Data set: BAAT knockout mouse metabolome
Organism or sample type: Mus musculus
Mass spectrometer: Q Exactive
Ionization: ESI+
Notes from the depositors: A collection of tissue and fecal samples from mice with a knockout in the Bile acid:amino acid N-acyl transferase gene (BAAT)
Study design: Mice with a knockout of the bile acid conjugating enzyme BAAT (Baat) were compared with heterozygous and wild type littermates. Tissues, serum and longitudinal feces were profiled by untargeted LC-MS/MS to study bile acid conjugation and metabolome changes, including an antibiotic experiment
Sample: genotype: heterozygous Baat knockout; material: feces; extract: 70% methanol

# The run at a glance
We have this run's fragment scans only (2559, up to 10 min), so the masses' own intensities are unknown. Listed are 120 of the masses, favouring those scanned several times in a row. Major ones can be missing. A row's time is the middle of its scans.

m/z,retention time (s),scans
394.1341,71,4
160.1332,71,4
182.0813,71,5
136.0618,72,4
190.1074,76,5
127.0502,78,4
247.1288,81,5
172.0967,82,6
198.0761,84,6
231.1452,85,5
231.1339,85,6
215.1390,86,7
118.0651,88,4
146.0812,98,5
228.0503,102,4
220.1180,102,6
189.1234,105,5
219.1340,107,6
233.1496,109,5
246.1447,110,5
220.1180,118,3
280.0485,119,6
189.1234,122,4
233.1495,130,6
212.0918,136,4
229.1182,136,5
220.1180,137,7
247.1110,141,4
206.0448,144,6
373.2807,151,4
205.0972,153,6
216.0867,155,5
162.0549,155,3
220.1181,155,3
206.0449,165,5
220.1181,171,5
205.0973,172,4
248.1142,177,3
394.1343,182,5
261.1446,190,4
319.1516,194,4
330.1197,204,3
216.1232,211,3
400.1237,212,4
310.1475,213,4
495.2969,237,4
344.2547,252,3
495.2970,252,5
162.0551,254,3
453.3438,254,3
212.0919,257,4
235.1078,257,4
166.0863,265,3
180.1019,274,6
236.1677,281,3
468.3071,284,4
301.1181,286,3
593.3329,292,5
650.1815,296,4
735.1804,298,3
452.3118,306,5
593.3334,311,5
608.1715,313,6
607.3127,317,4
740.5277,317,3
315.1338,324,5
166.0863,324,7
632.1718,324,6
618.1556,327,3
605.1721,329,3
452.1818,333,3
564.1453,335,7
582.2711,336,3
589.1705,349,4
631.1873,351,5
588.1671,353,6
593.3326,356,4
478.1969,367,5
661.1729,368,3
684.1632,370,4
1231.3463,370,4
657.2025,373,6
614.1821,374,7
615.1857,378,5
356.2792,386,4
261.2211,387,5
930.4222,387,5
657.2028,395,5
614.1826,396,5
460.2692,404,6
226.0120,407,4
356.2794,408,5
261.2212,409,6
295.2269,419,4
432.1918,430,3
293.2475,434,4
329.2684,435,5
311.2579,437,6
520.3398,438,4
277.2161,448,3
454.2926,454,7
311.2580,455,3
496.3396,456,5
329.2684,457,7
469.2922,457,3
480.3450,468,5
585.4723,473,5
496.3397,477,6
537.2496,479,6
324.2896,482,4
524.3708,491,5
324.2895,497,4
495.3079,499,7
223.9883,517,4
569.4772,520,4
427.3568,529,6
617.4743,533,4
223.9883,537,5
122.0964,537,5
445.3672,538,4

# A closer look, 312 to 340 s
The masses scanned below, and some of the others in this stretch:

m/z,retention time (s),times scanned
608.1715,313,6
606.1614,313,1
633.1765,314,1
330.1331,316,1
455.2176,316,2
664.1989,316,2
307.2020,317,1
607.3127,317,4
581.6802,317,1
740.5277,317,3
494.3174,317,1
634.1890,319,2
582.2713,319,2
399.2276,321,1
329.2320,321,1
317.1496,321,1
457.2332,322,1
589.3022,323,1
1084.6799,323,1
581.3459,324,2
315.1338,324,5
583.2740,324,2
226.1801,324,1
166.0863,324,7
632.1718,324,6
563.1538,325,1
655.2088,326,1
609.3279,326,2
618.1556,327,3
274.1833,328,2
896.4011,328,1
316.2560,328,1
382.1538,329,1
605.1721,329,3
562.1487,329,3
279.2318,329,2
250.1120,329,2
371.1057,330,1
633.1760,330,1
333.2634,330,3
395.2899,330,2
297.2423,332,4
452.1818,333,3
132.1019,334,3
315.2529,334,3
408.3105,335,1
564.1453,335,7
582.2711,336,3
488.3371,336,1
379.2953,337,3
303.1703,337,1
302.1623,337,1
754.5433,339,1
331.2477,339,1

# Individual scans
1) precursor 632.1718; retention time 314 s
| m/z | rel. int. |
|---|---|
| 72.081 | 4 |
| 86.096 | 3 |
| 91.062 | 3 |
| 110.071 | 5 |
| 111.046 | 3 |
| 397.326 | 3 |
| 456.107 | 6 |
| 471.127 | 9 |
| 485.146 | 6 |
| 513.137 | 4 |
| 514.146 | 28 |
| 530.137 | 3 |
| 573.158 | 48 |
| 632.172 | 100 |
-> Fragments with one fitting formula: 110.071 C5H8N3+, 86.096 C5H12N+, 72.081 C4H10N+.

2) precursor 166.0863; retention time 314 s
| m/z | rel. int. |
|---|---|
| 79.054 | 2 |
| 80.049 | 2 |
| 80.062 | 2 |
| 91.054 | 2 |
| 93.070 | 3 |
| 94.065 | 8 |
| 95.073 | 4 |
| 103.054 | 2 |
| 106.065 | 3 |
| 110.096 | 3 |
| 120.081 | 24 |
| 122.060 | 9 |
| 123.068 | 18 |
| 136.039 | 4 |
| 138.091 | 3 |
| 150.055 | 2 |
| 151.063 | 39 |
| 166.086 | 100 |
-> Composition C9H12NO2+; not identified further.
Fragment ions: 166.086 C9H12NO2+ precursor | 151.063 C8H9NO2+• | 150.055 C8H8NO2+ (loss of CH4) | 138.091 C8H12NO+ (loss of CO) | 136.039 C7H6NO2+ (loss of C2H6) | 123.068 C7H9NO+• | 122.060 C7H8NO+ (loss of C2H4O) | 120.081 C8H10N+ (loss of CH2O2) | 110.096 C7H12N+ (loss of C2O2) | 106.065 C7H8N+ (loss of C2H4O2) | 103.054 C8H7+ (loss of CH5NO2) | 94.065 C6H8N+ (loss of C3H4O2) | 93.070 C7H9+ (loss of C2H3NO2) | 91.054 C7H7+ (loss of C2H5NO2) | 80.049 C5H6N+ (loss of C4H6O2) | 79.054 C6H7+ (loss of C3H5NO2)

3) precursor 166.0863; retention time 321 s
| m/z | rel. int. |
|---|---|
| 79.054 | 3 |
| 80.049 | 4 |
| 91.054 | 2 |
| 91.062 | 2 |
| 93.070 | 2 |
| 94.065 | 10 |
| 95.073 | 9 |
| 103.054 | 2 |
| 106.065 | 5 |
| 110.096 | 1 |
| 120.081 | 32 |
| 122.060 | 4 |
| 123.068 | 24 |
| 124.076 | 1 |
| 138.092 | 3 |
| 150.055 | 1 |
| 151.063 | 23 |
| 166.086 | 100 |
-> Composition C9H12NO2+; not identified further.
Fragment ions: 166.086 C9H12NO2+ precursor | 151.063 C8H9NO2+• | 150.055 C8H8NO2+ (loss of CH4) | 138.092 C8H12NO+ (loss of CO) | 124.076 C7H10NO+ (loss of C2H2O) | 123.068 C7H9NO+• | 122.060 C7H8NO+ (loss of C2H4O) | 120.081 C8H10N+ (loss of CH2O2) | 110.096 C7H12N+ (loss of C2O2) | 106.065 C7H8N+ (loss of C2H4O2) | 103.054 C8H7+ (loss of CH5NO2) | 94.065 C6H8N+ (loss of C3H4O2) | 93.070 C7H9+ (loss of C2H3NO2) | 91.054 C7H7+ (loss of C2H5NO2) | 80.049 C5H6N+ (loss of C4H6O2) | 79.054 C6H7+ (loss of C3H5NO2)

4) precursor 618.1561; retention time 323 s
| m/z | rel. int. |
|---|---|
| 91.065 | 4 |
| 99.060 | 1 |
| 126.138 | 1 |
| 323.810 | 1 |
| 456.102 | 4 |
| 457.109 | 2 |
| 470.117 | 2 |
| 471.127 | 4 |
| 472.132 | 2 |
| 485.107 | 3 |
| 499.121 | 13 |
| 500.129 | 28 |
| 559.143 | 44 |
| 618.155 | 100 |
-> Ranked ion formulas (unconfirmed): C27H28N3O14+ 0.38.

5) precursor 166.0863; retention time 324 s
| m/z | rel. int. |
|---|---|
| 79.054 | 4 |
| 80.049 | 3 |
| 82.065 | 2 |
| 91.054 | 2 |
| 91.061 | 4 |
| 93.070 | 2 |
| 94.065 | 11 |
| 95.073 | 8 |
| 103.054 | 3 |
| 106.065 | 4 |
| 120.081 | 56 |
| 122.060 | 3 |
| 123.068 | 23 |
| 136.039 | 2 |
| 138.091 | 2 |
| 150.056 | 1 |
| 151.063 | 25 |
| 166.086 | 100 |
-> Composition C9H12NO2+; not identified further.
Fragment ions: 166.086 C9H12NO2+ precursor | 151.063 C8H9NO2+• | 138.091 C8H12NO+ (loss of CO) | 123.068 C7H9NO+• | 122.060 C7H8NO+ (loss of C2H4O) | 120.081 C8H10N+ (loss of CH2O2) | 106.065 C7H8N+ (loss of C2H4O2) | 103.054 C8H7+ (loss of CH5NO2) | 94.065 C6H8N+ (loss of C3H4O2) | 91.054 C7H7+ (loss of C2H5NO2) | 80.049 C5H6N+ (loss of C4H6O2) | 79.054 C6H7+ (loss of C3H5NO2)

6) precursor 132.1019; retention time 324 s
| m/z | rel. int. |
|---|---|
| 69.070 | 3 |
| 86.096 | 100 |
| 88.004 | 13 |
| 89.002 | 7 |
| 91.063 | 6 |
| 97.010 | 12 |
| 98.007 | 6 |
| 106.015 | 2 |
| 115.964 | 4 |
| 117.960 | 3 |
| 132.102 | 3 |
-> Likely formula C6H13NO2 ([M+H]+, ion C6H14NO2+). Class: Carboxylic acids and derivatives.
Fragment ions: 132.102 C6H14NO2+ precursor | 86.096 C5H12N+ (loss of CH2O2)
Structure candidates for C6H13NO2 [M+H]+, most likely first: 13% Leucine, CC(C)CC(N)C(=O)O | 6% Isoleucine, CCC(C)C(N)C(=O)O | 4% Norleucine, CCCCC(N)C(=O)O | 77% not listed

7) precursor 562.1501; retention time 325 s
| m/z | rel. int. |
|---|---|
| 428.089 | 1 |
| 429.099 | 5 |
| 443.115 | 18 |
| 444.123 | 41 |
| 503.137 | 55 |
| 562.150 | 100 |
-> Ranked ion formulas (unconfirmed): C33H24NO8+ 0.48.

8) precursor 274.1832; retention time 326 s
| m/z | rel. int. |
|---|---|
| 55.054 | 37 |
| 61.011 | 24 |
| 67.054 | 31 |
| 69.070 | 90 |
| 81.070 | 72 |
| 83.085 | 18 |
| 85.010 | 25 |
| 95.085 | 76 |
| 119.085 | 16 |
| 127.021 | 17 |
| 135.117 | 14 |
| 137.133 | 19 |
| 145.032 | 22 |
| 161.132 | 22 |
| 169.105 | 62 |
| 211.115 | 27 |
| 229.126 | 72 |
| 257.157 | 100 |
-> Composition C14H28NO2S+; not identified further.
Fragment ions: 257.157 C14H25O2S+ (loss of NH3) | 229.126 C12H21O2S+ (loss of C2H7N) | 211.115 C12H19OS+ | 169.105 C10H17S+ | 161.132 C12H17+ | 145.032 C6H9O2S+ | 137.133 C10H17+ | 135.117 C10H15+ | 127.021 C6H7OS+ | 119.085 C9H11+ | 95.085 C7H11+ | 85.010 C4H5S+ | 83.085 C6H11+ | 81.070 C6H9+ | 69.070 C5H9+ | 67.054 C5H7+ | 61.011 C2H5S+ | 55.054 C4H7+

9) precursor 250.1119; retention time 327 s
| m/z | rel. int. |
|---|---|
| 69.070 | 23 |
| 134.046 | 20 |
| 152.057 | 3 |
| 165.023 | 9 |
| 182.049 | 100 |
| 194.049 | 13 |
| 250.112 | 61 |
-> Composition C11H16N5S+; not identified further. Class: Imidazopyrimidines.
Fragment ions: 250.112 C11H16N5S+ precursor | 194.049 C7H8N5S+ (loss of C4H8) | 182.049 C6H8N5S+ (loss of C5H8) | 165.023 C6H5N4S+ (loss of C5H11N) | 134.046 C5H4N5+ | 69.070 C5H9+

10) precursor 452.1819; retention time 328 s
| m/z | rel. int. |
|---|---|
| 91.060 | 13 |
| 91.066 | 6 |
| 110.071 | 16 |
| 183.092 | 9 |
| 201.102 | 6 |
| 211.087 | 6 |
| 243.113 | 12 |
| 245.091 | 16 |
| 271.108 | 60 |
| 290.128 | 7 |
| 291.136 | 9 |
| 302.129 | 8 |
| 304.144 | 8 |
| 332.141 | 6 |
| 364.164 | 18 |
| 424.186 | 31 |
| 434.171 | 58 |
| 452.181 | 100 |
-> Composition C24H26N3O6+; not identified further.
Fragment ions: 452.181 C24H26N3O6+ precursor | 434.171 C24H24N3O5+ (loss of H2O) | 424.186 C23H26N3O5+ (loss of CO) | 364.164 C21H22N3O3+ (loss of C3H4O3) | 332.141 C22H20O3+• | 304.144 C19H18N3O+ | 302.129 C19H16N3O+ | 291.136 C18H17N3O+• | 290.128 C18H16N3O+ | 271.108 C15H15N2O3+ | 243.113 C14H15N2O2+ | 211.087 C13H11N2O+ | 201.102 C12H13N2O+ | 183.092 C12H11N2+ | 110.071 C5H8N3+

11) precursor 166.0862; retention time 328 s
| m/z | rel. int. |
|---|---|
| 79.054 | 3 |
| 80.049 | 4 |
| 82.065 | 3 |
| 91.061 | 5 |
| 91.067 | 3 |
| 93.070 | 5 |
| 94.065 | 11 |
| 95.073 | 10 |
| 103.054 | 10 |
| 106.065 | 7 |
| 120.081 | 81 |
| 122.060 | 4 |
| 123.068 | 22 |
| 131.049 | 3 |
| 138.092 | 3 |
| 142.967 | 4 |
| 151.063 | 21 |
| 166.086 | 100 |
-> Composition C9H12NO2+; not identified further.
Fragment ions: 166.086 C9H12NO2+ precursor | 151.063 C8H9NO2+• | 123.068 C7H9NO+• | 122.060 C7H8NO+ (loss of C2H4O) | 120.081 C8H10N+ (loss of CH2O2) | 106.065 C7H8N+ (loss of C2H4O2) | 103.054 C8H7+ (loss of CH5NO2) | 94.065 C6H8N+ (loss of C3H4O2) | 93.070 C7H9+ (loss of C2H3NO2) | 80.049 C5H6N+ (loss of C4H6O2)

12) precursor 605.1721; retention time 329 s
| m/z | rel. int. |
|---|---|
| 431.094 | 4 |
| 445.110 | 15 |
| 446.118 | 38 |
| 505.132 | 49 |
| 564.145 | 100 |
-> Ranked ion formulas (unconfirmed): C26H29N4O13+ 0.13.

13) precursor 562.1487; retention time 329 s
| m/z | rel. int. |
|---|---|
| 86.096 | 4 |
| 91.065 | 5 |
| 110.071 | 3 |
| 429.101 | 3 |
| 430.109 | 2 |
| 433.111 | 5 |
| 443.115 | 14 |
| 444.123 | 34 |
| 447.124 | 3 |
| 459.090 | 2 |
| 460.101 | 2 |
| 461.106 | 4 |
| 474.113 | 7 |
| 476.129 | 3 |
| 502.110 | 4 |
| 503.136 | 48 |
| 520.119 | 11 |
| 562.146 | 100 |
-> Fragments with one fitting formula: 110.071 C5H8N3+, 86.096 C5H12N+. Ranked ion formulas (unconfirmed): C25H28N3O10S+ 0.10.

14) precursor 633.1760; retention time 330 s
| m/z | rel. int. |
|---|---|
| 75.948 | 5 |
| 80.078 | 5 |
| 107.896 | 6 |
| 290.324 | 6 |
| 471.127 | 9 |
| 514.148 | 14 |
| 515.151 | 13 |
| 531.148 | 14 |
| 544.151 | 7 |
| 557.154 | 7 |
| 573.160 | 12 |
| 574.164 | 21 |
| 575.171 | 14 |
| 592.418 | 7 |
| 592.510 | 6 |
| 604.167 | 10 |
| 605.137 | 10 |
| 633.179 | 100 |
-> Ranked ion formulas (unconfirmed): C33H28F3N4O4S+ 0.10.

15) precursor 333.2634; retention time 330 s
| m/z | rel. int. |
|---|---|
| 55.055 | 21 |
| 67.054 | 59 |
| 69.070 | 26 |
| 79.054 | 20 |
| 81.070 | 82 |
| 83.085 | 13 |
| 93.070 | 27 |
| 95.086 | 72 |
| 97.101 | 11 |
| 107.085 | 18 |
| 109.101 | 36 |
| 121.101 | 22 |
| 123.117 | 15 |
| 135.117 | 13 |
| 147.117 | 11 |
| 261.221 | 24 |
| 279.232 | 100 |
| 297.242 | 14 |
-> Likely formula C18H36O5 ([M+H]+, ion C18H37O5+). Class: Fatty Acyls.
Fragment ions: 297.242 C18H33O3+ (loss of 2 H2O) | 279.232 C18H31O2+ (loss of 3 H2O) | 261.221 C18H29O+ | 147.117 C11H15+ | 135.117 C10H15+ | 123.117 C9H15+ | 121.101 C9H13+ | 109.101 C8H13+ | 107.085 C8H11+ | 97.101 C7H13+ | 95.086 C7H11+ | 93.070 C7H9+ | 83.085 C6H11+ | 81.070 C6H9+ | 79.054 C6H7+ | 69.070 C5H9+ | 67.054 C5H7+ | 55.055 C4H7+
Structure candidates for C18H36O5 [M+H]+, most likely first: 5% CCCCCC(O)C(O)CC(O)CCCCCCCCC(=O)O (in silico) | 4% 9,10,13-trihydroxystearic acid, CCCCCC(O)CCC(O)C(O)CCCCCCCC(=O)O | 3% 9,12,13-trihydroxyoctadecanoic acid, CCCCCC(O)C(O)CCC(O)CCCCCCCC(=O)O (in silico) | 88% not listed

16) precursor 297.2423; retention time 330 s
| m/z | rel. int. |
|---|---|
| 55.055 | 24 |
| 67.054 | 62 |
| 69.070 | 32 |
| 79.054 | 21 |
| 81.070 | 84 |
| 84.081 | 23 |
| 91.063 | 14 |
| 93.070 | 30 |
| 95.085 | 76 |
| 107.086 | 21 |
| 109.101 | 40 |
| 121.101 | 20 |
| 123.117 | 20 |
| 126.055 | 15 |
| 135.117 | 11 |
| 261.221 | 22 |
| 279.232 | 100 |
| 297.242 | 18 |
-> Level 4: C18H33O3+.
Fragment ions: 297.242 C18H33O3+ precursor | 279.232 C18H31O2+ (loss of H2O) | 261.221 C18H29O+ (loss of 2 H2O) | 135.117 C10H15+ | 123.117 C9H15+ | 121.101 C9H13+ | 109.101 C8H13+ | 107.086 C8H11+ | 95.085 C7H11+ | 93.070 C7H9+ | 81.070 C6H9+ | 79.054 C6H7+ | 69.070 C5H9+ | 67.054 C5H7+ | 55.055 C4H7+

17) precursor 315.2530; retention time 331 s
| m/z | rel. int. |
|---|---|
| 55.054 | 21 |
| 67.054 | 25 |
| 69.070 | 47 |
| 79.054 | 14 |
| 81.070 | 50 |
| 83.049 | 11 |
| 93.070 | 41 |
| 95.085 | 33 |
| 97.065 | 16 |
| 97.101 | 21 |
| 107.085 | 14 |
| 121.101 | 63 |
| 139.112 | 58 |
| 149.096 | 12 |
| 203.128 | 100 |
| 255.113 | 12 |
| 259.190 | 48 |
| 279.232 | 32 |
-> Likely Dibutyl sebacate, CCCCOC(=O)CCCCCCCCC(=O)OCCCC (C18H34O4, [M+H]+). Class: Fatty Acyls.
Fragment ions: 279.232 C18H31O2+ (loss of 2 H2O) | 259.190 C14H27O4+ (piece *OC(=O)CCCCCCCCC(=O)OCCCC) | 203.128 C10H19O4+ | 149.096 C10H13O+ | 139.112 C9H15O+ | 121.101 C9H13+ | 107.085 C8H11+ | 97.101 C7H13+ | 97.065 C6H9O+ | 95.085 C7H11+ | 93.070 C7H9+ | 83.049 C5H7O+ | 81.070 C6H9+ | 79.054 C6H7+ | 69.070 C5H9+ | 67.054 C5H7+ | 55.054 C4H7+
Structure candidates for C18H34O4 [M+H]+, most likely first: 85% Dibutyl sebacate, CCCCOC(=O)CCCCCCCCC(=O)OCCCC | 15% not listed

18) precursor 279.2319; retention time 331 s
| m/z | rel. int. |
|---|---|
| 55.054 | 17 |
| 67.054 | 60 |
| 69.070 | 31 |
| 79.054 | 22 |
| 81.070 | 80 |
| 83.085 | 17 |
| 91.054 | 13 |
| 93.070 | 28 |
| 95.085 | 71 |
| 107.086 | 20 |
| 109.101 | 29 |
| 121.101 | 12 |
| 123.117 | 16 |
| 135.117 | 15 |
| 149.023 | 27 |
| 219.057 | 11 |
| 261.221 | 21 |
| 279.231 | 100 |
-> Composition C18H31O2+; not identified further. Class: Fatty Acyls.
Fragment ions: 279.231 C18H31O2+ precursor | 261.221 C18H29O+ (loss of H2O) | 135.117 C10H15+ | 123.117 C9H15+ | 121.101 C9H13+ | 109.101 C8H13+ | 107.086 C8H11+ | 95.085 C7H11+ | 93.070 C7H9+ | 91.054 C7H7+ | 83.085 C6H11+ | 81.070 C6H9+ | 79.054 C6H7+ | 69.070 C5H9+ | 67.054 C5H7+ | 55.054 C4H7+

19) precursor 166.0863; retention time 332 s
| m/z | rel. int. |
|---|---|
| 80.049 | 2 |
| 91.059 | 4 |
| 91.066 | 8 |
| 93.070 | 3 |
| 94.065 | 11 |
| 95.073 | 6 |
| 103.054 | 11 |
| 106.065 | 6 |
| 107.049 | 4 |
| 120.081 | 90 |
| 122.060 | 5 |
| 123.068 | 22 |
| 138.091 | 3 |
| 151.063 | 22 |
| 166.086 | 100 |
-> Composition C9H12NO2+; not identified further.
Fragment ions: 166.086 C9H12NO2+ precursor | 151.063 C8H9NO2+• | 123.068 C7H9NO+• | 122.060 C7H8NO+ (loss of C2H4O) | 120.081 C8H10N+ (loss of CH2O2) | 107.049 C7H7O+ (loss of C2H5NO) | 106.065 C7H8N+ (loss of C2H4O2) | 103.054 C8H7+ (loss of CH5NO2) | 94.065 C6H8N+ (loss of C3H4O2)

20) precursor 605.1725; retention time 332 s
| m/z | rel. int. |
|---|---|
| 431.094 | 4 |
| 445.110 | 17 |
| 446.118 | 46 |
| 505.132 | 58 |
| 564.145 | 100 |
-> Ranked ion formulas (unconfirmed): C26H29N4O13+ 0.13.

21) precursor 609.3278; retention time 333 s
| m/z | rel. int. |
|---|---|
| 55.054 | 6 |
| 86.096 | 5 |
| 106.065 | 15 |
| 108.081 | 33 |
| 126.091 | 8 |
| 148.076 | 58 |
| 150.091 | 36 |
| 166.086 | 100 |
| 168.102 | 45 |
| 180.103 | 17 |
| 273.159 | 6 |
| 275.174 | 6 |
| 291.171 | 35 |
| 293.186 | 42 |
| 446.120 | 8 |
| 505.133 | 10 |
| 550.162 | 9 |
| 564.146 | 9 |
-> Likely formula C33H44N4O7 ([M+H]+, ion C33H45N4O7+). Class: Tetrapyrroles and derivatives.
Fragment ions: 293.186 C16H25N2O3+ | 291.171 C16H23N2O3+ | 273.159 C16H21N2O2+ | 180.103 C10H14NO2+ | 168.102 C9H14NO2+ | 166.086 C9H12NO2+ | 150.091 C9H12NO+ | 148.076 C9H10NO+ | 126.091 C7H12NO+ | 108.081 C7H10N+ | 106.065 C7H8N+ | 86.096 C5H12N+ | 55.054 C4H7+
Structure candidates for C33H44N4O7 [M+H]+, most likely first: 10% CCC1=C(C)C(Cc2[nH]c(Cc3[nH]c(CC4NC(=O)C(C)=C4CCO)c(C)c3CCC(=O)O)c(CCC(=O)O)c2C)NC1=O | 90% not listed

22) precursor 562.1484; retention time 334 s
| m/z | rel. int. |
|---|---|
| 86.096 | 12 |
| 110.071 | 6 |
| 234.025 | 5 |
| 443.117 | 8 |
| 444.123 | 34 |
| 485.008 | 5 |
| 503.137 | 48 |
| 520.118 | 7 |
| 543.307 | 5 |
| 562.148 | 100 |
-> Fragments with one fitting formula: 110.071 C5H8N3+, 86.096 C5H12N+. Ranked ion formulas (unconfirmed): C25H28N3O10S+ 0.10.

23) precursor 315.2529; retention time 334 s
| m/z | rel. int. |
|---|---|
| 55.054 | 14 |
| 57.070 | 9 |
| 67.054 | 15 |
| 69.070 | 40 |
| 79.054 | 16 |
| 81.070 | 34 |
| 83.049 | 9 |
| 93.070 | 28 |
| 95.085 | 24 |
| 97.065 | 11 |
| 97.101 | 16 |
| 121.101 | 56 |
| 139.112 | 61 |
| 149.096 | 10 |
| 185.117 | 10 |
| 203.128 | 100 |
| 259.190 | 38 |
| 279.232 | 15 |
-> Likely Dibutyl sebacate, CCCCOC(=O)CCCCCCCCC(=O)OCCCC (C18H34O4, [M+H]+). Class: Fatty Acyls.
Fragment ions: 279.232 C18H31O2+ (loss of 2 H2O) | 259.190 C14H27O4+ (piece *OC(=O)CCCCCCCCC(=O)OCCCC) | 203.128 C10H19O4+ | 185.117 C10H17O3+ | 149.096 C10H13O+ | 139.112 C9H15O+ | 121.101 C9H13+ | 97.101 C7H13+ | 97.065 C6H9O+ | 95.085 C7H11+ | 93.070 C7H9+ | 83.049 C5H7O+ | 81.070 C6H9+ | 79.054 C6H7+ | 69.070 C5H9+ | 67.054 C5H7+ | 57.070 C4H9+ (piece *CCCC) | 55.054 C4H7+
Structure candidates for C18H34O4 [M+H]+, most likely first: 90% Dibutyl sebacate, CCCCOC(=O)CCCCCCCCC(=O)OCCCC | 10% not listed

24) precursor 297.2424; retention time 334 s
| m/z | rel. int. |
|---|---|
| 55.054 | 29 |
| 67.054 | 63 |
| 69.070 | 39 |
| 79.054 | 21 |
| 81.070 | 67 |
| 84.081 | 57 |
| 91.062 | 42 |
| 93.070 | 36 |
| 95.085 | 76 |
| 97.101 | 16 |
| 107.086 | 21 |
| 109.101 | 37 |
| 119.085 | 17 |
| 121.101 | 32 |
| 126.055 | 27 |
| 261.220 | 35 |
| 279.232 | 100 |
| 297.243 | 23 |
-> Neutral losses: H2O to 279.232, 2 H2O to 261.220. Fragments with one fitting formula: 121.101 C9H13+, 109.101 C8H13+, 107.086 C8H11+, 97.101 C7H13+, 95.085 C7H11+, 93.070 C7H9+, 84.081 C5H10N+, 81.070 C6H9+, 79.054 C6H7+, 69.070 C5H9+, 67.054 C5H7+, 55.054 C4H7+.

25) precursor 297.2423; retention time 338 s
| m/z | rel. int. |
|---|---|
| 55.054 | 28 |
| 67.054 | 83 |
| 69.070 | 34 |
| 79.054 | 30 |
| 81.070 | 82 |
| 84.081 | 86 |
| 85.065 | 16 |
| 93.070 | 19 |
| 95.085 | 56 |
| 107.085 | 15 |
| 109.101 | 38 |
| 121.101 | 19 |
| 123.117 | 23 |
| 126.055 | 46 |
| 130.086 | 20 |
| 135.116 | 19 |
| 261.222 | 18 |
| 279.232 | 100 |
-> Neutral losses: H2O to 279.232, 2 H2O to 261.222. Fragments with one fitting formula: 135.116 C10H15+, 123.117 C9H15+, 121.101 C9H13+, 109.101 C8H13+, 107.085 C8H11+, 95.085 C7H11+, 93.070 C7H9+, 85.065 C5H9O+, 84.081 C5H10N+, 81.070 C6H9+, 79.054 C6H7+, 69.070 C5H9+, 67.054 C5H7+, 55.054 C4H7+.

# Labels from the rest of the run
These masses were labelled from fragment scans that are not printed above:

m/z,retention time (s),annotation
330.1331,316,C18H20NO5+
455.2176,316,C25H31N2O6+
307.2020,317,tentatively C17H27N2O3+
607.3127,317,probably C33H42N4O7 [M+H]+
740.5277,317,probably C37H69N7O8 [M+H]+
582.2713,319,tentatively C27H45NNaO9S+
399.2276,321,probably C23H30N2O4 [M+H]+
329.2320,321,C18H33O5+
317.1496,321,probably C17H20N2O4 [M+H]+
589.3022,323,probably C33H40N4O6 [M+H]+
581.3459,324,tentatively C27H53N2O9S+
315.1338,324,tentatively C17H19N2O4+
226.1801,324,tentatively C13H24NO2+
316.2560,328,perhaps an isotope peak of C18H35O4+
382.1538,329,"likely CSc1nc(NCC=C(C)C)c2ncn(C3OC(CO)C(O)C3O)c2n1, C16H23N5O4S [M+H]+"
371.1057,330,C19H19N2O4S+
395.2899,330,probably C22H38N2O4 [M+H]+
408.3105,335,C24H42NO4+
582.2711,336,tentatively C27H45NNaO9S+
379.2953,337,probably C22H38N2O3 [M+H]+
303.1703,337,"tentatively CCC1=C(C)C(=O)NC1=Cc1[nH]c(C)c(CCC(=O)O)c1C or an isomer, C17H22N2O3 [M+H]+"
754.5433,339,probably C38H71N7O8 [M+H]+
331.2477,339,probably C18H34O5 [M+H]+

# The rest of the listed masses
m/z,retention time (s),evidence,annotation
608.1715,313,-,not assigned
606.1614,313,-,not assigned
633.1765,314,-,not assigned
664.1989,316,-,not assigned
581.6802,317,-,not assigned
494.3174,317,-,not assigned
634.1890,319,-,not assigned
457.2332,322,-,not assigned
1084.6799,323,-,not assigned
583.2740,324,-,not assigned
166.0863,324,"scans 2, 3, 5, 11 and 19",C9H12NO2+
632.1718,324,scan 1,not assigned
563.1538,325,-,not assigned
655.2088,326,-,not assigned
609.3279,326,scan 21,probably C33H44N4O7 [M+H]+
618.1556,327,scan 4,not assigned
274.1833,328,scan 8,C14H28NO2S+
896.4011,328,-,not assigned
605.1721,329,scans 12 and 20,not assigned
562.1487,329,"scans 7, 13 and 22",not assigned
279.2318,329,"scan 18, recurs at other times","C18H31O2+ (perhaps background, or a peak's tail)"
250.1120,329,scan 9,C11H16N5S+
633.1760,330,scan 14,not assigned
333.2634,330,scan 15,probably C18H36O5 [M+H]+
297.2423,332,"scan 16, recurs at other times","C18H33O3+ (perhaps background, or a peak's tail)"
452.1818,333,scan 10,C24H26N3O6+
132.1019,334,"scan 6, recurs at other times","probably C6H13NO2 [M+H]+ (perhaps background, or a peak's tail)"
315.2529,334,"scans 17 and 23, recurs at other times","likely Dibutyl sebacate, C18H34O4 [M+H]+, usually a lab contaminant (perhaps background, or a peak's tail)"
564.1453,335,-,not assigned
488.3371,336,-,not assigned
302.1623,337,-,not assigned